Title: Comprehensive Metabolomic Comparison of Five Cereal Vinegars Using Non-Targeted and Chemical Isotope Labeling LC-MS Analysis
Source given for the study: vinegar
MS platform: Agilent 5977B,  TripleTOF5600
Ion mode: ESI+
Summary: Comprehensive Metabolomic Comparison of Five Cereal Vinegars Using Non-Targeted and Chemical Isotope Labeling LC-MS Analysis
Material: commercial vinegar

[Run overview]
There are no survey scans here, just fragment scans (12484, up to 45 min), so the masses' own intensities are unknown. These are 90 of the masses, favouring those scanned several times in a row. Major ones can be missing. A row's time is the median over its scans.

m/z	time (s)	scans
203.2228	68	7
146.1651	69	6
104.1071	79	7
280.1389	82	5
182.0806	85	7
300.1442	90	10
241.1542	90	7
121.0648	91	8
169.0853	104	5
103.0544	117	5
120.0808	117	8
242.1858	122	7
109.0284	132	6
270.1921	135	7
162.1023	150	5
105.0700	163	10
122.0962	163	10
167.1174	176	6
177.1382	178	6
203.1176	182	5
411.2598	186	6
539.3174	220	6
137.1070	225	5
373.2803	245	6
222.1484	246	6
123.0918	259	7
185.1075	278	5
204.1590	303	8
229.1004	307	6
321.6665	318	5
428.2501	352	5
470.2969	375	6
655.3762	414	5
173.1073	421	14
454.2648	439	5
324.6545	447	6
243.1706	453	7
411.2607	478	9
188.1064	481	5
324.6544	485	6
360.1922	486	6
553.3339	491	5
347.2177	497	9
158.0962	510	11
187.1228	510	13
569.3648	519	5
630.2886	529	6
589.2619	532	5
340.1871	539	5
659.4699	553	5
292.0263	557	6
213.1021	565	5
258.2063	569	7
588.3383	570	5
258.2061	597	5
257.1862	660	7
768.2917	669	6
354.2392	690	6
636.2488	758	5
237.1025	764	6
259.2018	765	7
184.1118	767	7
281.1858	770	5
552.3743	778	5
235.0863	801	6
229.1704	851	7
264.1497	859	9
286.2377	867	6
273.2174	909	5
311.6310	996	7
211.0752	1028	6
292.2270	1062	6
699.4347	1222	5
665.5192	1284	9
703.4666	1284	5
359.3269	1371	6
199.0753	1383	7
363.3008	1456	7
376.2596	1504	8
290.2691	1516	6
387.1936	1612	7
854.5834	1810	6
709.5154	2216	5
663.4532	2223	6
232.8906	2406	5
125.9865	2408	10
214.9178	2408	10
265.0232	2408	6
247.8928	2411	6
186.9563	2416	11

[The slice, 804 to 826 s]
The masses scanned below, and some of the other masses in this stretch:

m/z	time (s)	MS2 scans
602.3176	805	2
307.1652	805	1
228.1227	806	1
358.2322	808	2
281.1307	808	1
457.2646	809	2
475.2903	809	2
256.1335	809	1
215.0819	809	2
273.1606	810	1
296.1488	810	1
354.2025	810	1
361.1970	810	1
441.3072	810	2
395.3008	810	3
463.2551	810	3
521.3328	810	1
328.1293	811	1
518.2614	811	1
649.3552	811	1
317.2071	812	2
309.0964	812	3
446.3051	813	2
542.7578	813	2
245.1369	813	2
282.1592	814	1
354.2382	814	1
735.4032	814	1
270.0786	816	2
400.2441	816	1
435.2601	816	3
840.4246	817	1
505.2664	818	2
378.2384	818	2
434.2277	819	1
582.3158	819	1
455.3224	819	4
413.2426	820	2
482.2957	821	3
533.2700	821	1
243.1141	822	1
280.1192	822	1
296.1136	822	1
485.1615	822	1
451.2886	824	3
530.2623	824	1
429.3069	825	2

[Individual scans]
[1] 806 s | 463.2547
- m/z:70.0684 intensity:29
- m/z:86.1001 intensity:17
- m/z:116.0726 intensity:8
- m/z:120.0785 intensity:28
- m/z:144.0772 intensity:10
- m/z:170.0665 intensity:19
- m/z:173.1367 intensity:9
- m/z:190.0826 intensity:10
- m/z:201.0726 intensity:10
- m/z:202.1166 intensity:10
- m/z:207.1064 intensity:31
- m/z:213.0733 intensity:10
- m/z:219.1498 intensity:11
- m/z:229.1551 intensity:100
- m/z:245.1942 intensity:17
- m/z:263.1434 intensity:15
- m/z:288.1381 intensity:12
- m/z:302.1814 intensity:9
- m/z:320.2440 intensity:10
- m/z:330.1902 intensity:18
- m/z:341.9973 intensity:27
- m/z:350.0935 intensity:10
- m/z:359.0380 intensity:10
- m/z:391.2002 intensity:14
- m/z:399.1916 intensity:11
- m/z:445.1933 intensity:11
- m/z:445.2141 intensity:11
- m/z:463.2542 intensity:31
Ion formula probably C23H35N4O6+.
Peaks:
  144.0772: C5H10N3O2+
  170.0665: C4H12NO6+
  190.0826: C6H12N3O4+
  213.0733: C8H11N3O4+•
  219.1498: C13H19N2O+
  229.1551: C11H21N2O3+
  288.1381: C20H18NO+
  330.1902: C16H28NO6+
  391.2002: C19H27N4O5+
  399.1916: C22H27N2O5+
  463.2542: C23H35N4O6+ (precursor)

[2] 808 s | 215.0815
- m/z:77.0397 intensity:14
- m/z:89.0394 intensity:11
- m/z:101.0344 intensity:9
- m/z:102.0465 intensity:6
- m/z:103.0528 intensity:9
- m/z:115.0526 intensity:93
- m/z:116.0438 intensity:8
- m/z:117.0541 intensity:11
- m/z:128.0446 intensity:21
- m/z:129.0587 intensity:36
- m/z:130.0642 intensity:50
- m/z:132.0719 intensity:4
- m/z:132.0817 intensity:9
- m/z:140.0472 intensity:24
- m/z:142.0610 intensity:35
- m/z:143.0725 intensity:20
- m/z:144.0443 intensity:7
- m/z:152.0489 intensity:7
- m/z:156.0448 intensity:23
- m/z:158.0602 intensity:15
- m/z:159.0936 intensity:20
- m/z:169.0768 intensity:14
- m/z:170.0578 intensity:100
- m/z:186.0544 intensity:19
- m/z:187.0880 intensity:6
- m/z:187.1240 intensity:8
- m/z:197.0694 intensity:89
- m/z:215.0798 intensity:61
Ion formula C12H11N2O2+; adduct and structure open. This ion alone may not settle the call.

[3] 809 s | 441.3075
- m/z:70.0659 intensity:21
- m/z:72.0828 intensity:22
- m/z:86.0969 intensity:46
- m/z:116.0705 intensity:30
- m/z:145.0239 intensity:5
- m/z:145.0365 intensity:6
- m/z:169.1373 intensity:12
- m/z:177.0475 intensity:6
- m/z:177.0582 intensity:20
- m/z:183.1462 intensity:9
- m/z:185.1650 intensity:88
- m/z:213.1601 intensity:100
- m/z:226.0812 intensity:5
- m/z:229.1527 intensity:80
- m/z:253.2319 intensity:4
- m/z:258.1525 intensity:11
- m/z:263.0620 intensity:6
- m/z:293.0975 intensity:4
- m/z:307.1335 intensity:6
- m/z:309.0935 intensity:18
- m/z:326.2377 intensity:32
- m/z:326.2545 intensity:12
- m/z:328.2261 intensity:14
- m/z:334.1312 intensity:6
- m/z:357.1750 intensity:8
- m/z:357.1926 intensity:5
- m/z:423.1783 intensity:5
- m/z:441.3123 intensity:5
C22H41N4O5+; most likely C22H40N4O5 as [M+H]+. No structure assigned.
Peaks:
  70.0659: C4H8N+
  86.0969: C5H12N+
  116.0705: C5H10NO2+
  145.0239: C4H5N2O4+
  177.0582: C13H7N+•
  185.1650: C10H21N2O+
  213.1601: C11H21N2O2+
  226.0812: C9H12N3O4+
  326.2377: C21H30N2O+•
  328.2261: C21H30NO2+
  441.3123: C22H41N4O5+ (precursor)

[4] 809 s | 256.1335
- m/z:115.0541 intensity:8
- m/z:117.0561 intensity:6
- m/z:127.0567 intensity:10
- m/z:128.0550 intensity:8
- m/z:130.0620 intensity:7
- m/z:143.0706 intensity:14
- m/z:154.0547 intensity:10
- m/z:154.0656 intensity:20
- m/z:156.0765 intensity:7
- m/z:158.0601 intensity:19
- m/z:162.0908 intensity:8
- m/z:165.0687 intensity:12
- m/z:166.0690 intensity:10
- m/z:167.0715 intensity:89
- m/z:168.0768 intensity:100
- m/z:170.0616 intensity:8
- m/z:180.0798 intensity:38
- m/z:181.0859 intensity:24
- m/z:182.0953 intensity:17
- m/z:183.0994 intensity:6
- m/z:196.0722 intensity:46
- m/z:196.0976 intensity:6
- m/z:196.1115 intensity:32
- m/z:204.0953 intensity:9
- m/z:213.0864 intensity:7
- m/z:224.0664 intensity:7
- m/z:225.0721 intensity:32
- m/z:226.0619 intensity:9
Ion formula C16H18NO2+; adduct and structure open.

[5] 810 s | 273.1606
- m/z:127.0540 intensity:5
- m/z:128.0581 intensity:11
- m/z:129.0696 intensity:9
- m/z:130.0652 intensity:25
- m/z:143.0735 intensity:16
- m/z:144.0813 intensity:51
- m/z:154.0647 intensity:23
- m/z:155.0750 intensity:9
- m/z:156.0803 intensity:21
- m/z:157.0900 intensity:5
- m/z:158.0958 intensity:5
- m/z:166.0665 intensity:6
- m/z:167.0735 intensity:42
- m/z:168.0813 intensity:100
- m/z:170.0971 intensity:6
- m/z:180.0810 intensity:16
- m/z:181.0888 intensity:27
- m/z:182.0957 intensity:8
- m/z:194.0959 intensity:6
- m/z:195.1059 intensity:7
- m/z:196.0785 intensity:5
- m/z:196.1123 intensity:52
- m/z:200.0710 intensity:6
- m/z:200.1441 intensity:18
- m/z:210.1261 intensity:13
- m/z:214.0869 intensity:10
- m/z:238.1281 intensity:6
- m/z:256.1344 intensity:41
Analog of Spiro[cyclohexane-1,1'-[1H]pyrido[3,4-b]indole], 2',3',4',9'-tetrahydro- (c1ccc2c3c([nH]c2c1)C1(CCCCC1)NCC3); mass difference +31.9898, +O2. Likely C16H20N2O2, observed as [M+H]+. The formula is firmer than the structure.
Peaks:
  129.0696: C10H9+
  130.0652: C9H8N+
  143.0735: C10H9N+•
  144.0813: C10H10N+
  154.0647: C11H8N+
  156.0803: C11H10N+
  158.0958: C11H12N+
  167.0735: C12H9N+•
  168.0813: C12H10N+
  170.0971: C12H12N+
  180.0810: C13H10N+
  181.0888: C13H11N+•
  182.0957: C13H12N+
  194.0959: C14H12N+
  196.1123: C14H14N+
  200.0710: C12H10NO2+
  214.0869: C13H12NO2+
  256.1344: C16H18NO2+

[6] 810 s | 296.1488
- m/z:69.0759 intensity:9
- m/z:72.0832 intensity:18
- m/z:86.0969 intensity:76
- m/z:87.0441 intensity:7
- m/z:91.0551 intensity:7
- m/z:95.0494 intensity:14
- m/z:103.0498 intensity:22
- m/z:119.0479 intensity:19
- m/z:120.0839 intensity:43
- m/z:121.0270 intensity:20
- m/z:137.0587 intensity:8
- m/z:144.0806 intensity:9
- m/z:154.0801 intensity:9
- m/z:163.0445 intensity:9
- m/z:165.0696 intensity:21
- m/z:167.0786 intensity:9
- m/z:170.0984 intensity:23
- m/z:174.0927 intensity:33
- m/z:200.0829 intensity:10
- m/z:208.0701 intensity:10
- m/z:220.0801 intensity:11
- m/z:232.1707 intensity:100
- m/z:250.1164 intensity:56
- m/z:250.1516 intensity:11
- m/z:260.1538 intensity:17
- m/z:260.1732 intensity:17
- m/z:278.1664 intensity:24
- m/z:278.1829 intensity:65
Ion formula probably C15H22NO5+.

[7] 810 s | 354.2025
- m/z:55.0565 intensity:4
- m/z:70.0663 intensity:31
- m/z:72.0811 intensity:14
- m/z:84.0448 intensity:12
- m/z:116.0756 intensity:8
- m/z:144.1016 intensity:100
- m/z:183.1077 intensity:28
C17H28N3O5+; most likely C17H27N3O5 as [M+H]+. No structure assigned.
Peaks:
  70.0663: C4H8N+
  72.0811: C4H10N+
  84.0448: C4H6NO+
  144.1016: C7H14NO2+
Candidates for C17H27N3O5 [M+H]+, with the chance of each:
  CCOC(=O)C1CCCN1C(=O)C(NC(=O)C1CCC(=O)N1)C(C)C (in silico), p=0.14
  not listed, p=0.86

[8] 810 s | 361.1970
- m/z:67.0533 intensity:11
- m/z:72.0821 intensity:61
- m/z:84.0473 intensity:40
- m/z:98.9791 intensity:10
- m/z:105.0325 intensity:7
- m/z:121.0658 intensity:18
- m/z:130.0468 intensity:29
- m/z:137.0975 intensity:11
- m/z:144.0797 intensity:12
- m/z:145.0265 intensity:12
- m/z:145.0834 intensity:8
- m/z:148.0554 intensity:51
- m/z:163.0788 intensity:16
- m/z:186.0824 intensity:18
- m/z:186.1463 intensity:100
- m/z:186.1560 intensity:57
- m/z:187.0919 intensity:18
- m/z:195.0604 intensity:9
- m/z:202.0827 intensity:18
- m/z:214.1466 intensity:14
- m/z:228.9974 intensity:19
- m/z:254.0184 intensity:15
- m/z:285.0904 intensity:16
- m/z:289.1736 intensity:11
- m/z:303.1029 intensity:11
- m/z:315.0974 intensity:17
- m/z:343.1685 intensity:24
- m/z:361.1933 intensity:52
Fragments with one fitting formula: 121.0658 C8H9O+.

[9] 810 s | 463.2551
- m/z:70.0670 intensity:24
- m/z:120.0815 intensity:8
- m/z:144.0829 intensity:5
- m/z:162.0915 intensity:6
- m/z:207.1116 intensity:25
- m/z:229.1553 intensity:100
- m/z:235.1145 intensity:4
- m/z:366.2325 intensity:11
C23H35N4O6+; most likely C23H34N4O6 as [M+H]+. No structure assigned.
Peaks:
  120.0815: C8H10N+
  162.0915: C10H12NO+
  207.1116: C11H15N2O2+
  229.1553: C11H21N2O3+
Candidates for C23H34N4O6 [M+H]+, with the chance of each:
  CC(C)CC(NC(=O)C1CCCN1C(=O)C(Cc1ccccc1)NC(=O)C(N)CO)C(=O)O (in silico), p=0.06
  CCC(C)C(NC(=O)C1CCCN1C(=O)C(Cc1ccccc1)NC(=O)C(N)CO)C(=O)O (in silico), p=0.05
  not listed, p=0.89

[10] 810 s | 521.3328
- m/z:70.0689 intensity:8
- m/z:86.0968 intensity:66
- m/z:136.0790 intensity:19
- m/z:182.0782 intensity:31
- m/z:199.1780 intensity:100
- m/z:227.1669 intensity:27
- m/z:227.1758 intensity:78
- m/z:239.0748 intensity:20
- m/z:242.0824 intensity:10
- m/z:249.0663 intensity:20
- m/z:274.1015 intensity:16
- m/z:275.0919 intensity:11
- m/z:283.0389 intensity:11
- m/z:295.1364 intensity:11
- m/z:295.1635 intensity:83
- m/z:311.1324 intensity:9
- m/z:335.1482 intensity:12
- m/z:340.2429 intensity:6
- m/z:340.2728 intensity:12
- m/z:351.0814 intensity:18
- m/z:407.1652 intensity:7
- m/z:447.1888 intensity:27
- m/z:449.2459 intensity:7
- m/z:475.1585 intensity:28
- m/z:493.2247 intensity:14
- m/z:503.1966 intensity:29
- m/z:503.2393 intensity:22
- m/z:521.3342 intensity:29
Ion formula probably C27H45N4O6+.
Peaks:
  86.0968: C5H12N+
  182.0782: C4H12N3O5+
  227.1669: C16H21N+•
  227.1758: C12H23N2O2+
  242.0824: C14H12NO3+
  249.0663: C15H9N2O2+
  274.1015: C10H16N3O6+
  335.1482: C18H23O6+
  340.2429: C14H34N3O6+
  521.3342: C27H45N4O6+ (precursor)
Candidates for C27H44N4O6 [M+H]+, with the chance of each:
  COC(=O)C(Cc1ccc(O)cc1)NC(=O)C(NC(=O)C(CC(C)C)NC(=O)C(N)CC(C)C)C(C)C, p=0.10
  not listed, p=0.90

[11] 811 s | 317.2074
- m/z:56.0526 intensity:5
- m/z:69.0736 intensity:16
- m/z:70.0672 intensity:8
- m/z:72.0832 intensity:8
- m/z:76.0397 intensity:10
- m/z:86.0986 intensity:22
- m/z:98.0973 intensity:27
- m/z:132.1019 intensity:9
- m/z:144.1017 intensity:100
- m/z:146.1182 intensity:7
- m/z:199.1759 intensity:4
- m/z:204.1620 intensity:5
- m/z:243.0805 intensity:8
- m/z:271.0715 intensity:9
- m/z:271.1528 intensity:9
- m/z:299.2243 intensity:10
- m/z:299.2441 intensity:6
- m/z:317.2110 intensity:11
Fragments with one fitting formula: 146.1182 C7H16NO2+, 98.0973 C6H12N+, 76.0397 C2H6NO2+. Tentative formulas, best first: C15H29N2O5+ 0.15.

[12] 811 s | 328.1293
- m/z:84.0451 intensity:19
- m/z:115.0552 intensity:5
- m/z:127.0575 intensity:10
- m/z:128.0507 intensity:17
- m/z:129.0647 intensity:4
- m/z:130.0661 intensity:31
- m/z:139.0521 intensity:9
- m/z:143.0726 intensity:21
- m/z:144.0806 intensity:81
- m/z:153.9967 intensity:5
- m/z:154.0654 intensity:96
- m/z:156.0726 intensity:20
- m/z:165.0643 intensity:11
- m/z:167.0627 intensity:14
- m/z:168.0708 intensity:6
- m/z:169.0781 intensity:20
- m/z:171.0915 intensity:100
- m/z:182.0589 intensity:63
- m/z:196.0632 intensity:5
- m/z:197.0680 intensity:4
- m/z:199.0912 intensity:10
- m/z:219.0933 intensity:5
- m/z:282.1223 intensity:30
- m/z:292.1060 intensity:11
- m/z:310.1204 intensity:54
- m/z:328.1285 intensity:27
C17H18N3O4+; most likely C17H17N3O4 as [M+H]+. No structure assigned.
Peaks:
  84.0451: C4H6NO+
  115.0552: C9H7+
  128.0507: C9H6N+
  129.0647: C5H9N2O2+
  130.0661: C9H8N+
  143.0726: C10H9N+•
  144.0806: C10H10N+
  154.0654: C11H8N+
  171.0915: C11H11N2+
  182.0589: C12H8NO+
  219.0933: C15H11N2+
  282.1223: C16H16N3O2+
  292.1060: C17H14N3O2+
  310.1204: C17H16N3O3+
  328.1285: C17H18N3O4+ (precursor)

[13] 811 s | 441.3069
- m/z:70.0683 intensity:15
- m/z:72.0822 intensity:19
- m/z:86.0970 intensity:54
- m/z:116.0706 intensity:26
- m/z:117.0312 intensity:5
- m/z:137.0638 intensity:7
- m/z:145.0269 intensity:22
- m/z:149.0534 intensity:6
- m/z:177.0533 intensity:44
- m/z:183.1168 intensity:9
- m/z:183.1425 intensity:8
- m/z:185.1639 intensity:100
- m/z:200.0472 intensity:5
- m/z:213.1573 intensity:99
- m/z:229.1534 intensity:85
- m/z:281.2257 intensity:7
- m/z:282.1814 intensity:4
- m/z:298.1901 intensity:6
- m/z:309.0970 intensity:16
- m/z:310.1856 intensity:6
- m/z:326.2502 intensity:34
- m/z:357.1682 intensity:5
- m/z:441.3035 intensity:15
C22H41N4O5+; most likely C22H40N4O5 as [M+H]+. No structure assigned.
Peaks:
  86.0970: C5H12N+
  116.0706: C5H10NO2+
  183.1168: C14H15+
  185.1639: C10H21N2O+
  229.1534: C11H21N2O3+
  282.1814: C14H24N3O3+
  441.3035: C22H41N4O5+ (precursor)

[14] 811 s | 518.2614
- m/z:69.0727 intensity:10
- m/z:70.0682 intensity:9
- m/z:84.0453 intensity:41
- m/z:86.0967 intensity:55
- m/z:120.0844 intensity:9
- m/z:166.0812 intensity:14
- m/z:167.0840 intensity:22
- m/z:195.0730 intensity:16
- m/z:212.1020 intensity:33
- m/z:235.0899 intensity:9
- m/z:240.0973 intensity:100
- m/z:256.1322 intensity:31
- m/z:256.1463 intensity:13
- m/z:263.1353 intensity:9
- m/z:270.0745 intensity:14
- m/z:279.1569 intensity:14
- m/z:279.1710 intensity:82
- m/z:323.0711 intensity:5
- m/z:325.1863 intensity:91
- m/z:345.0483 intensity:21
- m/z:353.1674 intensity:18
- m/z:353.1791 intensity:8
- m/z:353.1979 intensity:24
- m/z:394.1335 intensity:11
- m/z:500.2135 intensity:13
Ion formula probably C25H36N5O7+.
Peaks:
  84.0453: C4H6NO+
  86.0967: C5H12N+
  166.0812: C4H12N3O4+
  195.0730: C4H11N4O5+
  212.1020: C9H14N3O3+
  240.0973: C10H14N3O4+
  256.1322: C16H18NO2+
  263.1353: C9H19N4O5+
  279.1569: C11H23N2O6+
  279.1710: C15H23N2O3+
  325.1863: C15H25N4O4+
  353.1674: C24H21N2O+
  394.1335: C16H20N5O7+
Candidates for C25H35N5O7 [M+H]+, with the chance of each:
  CCC(C)C(NC(=O)C(C)NC(=O)CNC(=O)C1CCC(=O)N1)C(=O)NC(Cc1ccccc1)C(=O)O, p=0.09
  CC(C)CC(NC(=O)C(CCC(N)=O)NC(=O)C1CCC(=O)N1)C(=O)NC(Cc1ccccc1)C(=O)O (in silico), p=0.03
  not listed, p=0.88

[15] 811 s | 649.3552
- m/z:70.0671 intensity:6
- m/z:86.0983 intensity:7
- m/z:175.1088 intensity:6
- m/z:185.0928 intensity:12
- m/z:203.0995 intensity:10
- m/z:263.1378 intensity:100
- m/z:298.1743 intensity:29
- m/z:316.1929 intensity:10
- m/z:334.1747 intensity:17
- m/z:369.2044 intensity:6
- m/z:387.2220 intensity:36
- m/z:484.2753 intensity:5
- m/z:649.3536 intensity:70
C31H49N6O9+; most likely C31H48N6O9 as [M+H]+. No structure assigned.
Peaks:
  175.1088: C7H15N2O3+
  185.0928: C8H13N2O3+
  484.2753: C22H38N5O7+
  649.3536: C31H49N6O9+ (precursor)
Candidates for C31H48N6O9 [M+H]+, with the chance of each:
  CC(C)CC(NC(=O)C(NC(=O)C(N)C(C)O)C(C)O)C(=O)NC(C)C(=O)N1CCCC1C(=O)NC(Cc1ccccc1)C(=O)O (in silico), p=0.11
  not listed, p=0.89

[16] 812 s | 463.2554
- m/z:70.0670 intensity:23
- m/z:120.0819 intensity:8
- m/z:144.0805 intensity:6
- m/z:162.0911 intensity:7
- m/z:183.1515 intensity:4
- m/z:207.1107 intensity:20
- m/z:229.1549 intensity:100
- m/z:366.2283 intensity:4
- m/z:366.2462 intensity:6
C23H35N4O6+; most likely C23H34N4O6 as [M+H]+. No structure assigned.
Peaks:
  120.0819: C8H10N+
  144.0805: C10H10N+
  162.0911: C10H12NO+
  229.1549: C11H21N2O3+
  366.2283: C20H32NO5+
Candidates for C23H34N4O6 [M+H]+, with the chance of each:
  CC(C)CC(NC(=O)C1CCCN1C(=O)C(Cc1ccccc1)NC(=O)C(N)CO)C(=O)O (in silico), p=0.06
  CCC(C)C(NC(=O)C1CCCN1C(=O)C(Cc1ccccc1)NC(=O)C(N)CO)C(=O)O (in silico), p=0.05
  not listed, p=0.89

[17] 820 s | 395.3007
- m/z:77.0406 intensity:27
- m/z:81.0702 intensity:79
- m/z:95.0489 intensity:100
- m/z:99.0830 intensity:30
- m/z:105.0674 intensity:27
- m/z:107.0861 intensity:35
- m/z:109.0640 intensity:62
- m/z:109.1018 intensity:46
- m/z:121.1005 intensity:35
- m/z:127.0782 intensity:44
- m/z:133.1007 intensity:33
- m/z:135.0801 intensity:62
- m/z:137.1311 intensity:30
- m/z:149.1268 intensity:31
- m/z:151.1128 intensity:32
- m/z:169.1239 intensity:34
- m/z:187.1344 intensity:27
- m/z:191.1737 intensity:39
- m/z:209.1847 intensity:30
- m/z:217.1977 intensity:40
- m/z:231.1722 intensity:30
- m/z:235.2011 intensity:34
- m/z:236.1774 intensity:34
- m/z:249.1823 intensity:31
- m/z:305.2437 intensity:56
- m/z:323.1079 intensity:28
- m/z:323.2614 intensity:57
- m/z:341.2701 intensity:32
Precursor loses 3 H2O to 341.2701. Fragments with one fitting formula: 151.1128 C10H15O+, 133.1007 C10H13+, 109.1018 C8H13+, 107.0861 C8H11+, 81.0702 C6H9+.

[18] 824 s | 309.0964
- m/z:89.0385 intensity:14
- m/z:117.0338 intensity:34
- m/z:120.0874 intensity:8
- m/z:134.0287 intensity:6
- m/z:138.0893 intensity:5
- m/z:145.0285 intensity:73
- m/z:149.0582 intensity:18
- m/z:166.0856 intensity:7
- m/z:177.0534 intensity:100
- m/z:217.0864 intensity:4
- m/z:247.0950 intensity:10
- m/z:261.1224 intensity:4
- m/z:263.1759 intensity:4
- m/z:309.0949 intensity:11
C15H17O7+; most likely C15H16O7 as [M+H]+. No structure assigned. Likely class: Cinnamic acids and derivatives.
Peaks:
  89.0385: C7H5+
  117.0338: C8H5O+
  145.0285: C9H5O2+
  177.0534: C10H9O3+
  217.0864: C13H13O3+
  247.0950: C14H15O4+
  309.0949: C15H17O7+ (precursor)

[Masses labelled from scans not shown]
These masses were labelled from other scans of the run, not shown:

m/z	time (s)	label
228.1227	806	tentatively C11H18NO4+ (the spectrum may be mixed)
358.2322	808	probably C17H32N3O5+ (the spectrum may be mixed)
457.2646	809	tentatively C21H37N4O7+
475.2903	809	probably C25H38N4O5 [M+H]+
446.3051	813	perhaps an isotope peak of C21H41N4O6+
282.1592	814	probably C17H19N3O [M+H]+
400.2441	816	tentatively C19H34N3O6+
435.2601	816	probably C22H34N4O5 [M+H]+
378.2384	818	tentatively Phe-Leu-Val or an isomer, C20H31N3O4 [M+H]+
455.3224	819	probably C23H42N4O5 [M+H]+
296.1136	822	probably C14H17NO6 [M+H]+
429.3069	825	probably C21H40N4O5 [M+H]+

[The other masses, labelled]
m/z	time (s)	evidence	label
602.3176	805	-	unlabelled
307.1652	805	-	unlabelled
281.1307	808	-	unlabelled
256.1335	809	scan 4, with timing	probably [M+H-NH3]+ of the molecule that gives 273.1606 (C16H20N2O2)
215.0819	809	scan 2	probably C12H11N2O2+
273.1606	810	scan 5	probably C16H20N2O2 [M+H]+
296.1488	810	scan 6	tentatively C15H22NO5+
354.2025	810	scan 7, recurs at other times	probably C17H27N3O5 [M+H]+ (perhaps background, or a peak's tail)
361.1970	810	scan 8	unlabelled
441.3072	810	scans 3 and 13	probably C22H40N4O5 [M+H]+
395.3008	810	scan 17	unlabelled
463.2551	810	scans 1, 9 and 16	probably C23H34N4O6 [M+H]+
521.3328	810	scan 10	tentatively C27H45N4O6+
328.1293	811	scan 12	probably C17H17N3O4 [M+H]+
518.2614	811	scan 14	tentatively C25H36N5O7+
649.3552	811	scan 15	probably C31H48N6O9 [M+H]+
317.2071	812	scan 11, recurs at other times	unlabelled (perhaps background, or a peak's tail)
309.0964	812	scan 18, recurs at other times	probably C15H16O7 [M+H]+ (perhaps background, or a peak's tail)
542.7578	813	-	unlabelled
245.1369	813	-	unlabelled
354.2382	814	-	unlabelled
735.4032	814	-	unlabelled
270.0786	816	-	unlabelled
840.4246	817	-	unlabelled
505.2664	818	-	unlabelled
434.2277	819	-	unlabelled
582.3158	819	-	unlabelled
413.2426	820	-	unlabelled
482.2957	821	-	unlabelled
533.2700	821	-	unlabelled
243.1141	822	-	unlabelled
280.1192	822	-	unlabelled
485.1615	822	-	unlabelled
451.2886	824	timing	probably [M+Na]+ of the molecule that gives 429.3069 (C21H40N4O5)
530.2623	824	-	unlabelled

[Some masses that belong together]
- At 810 s, 2 masses probably come from one molecule, C16H20N2O2: 273.1606 [M+H]+ and 256.1335 [M+H-NH3]+.
- At 825 s, 2 masses probably come from one molecule, C21H40N4O5: 429.3069 [M+H]+ and 451.2886 [M+Na]+.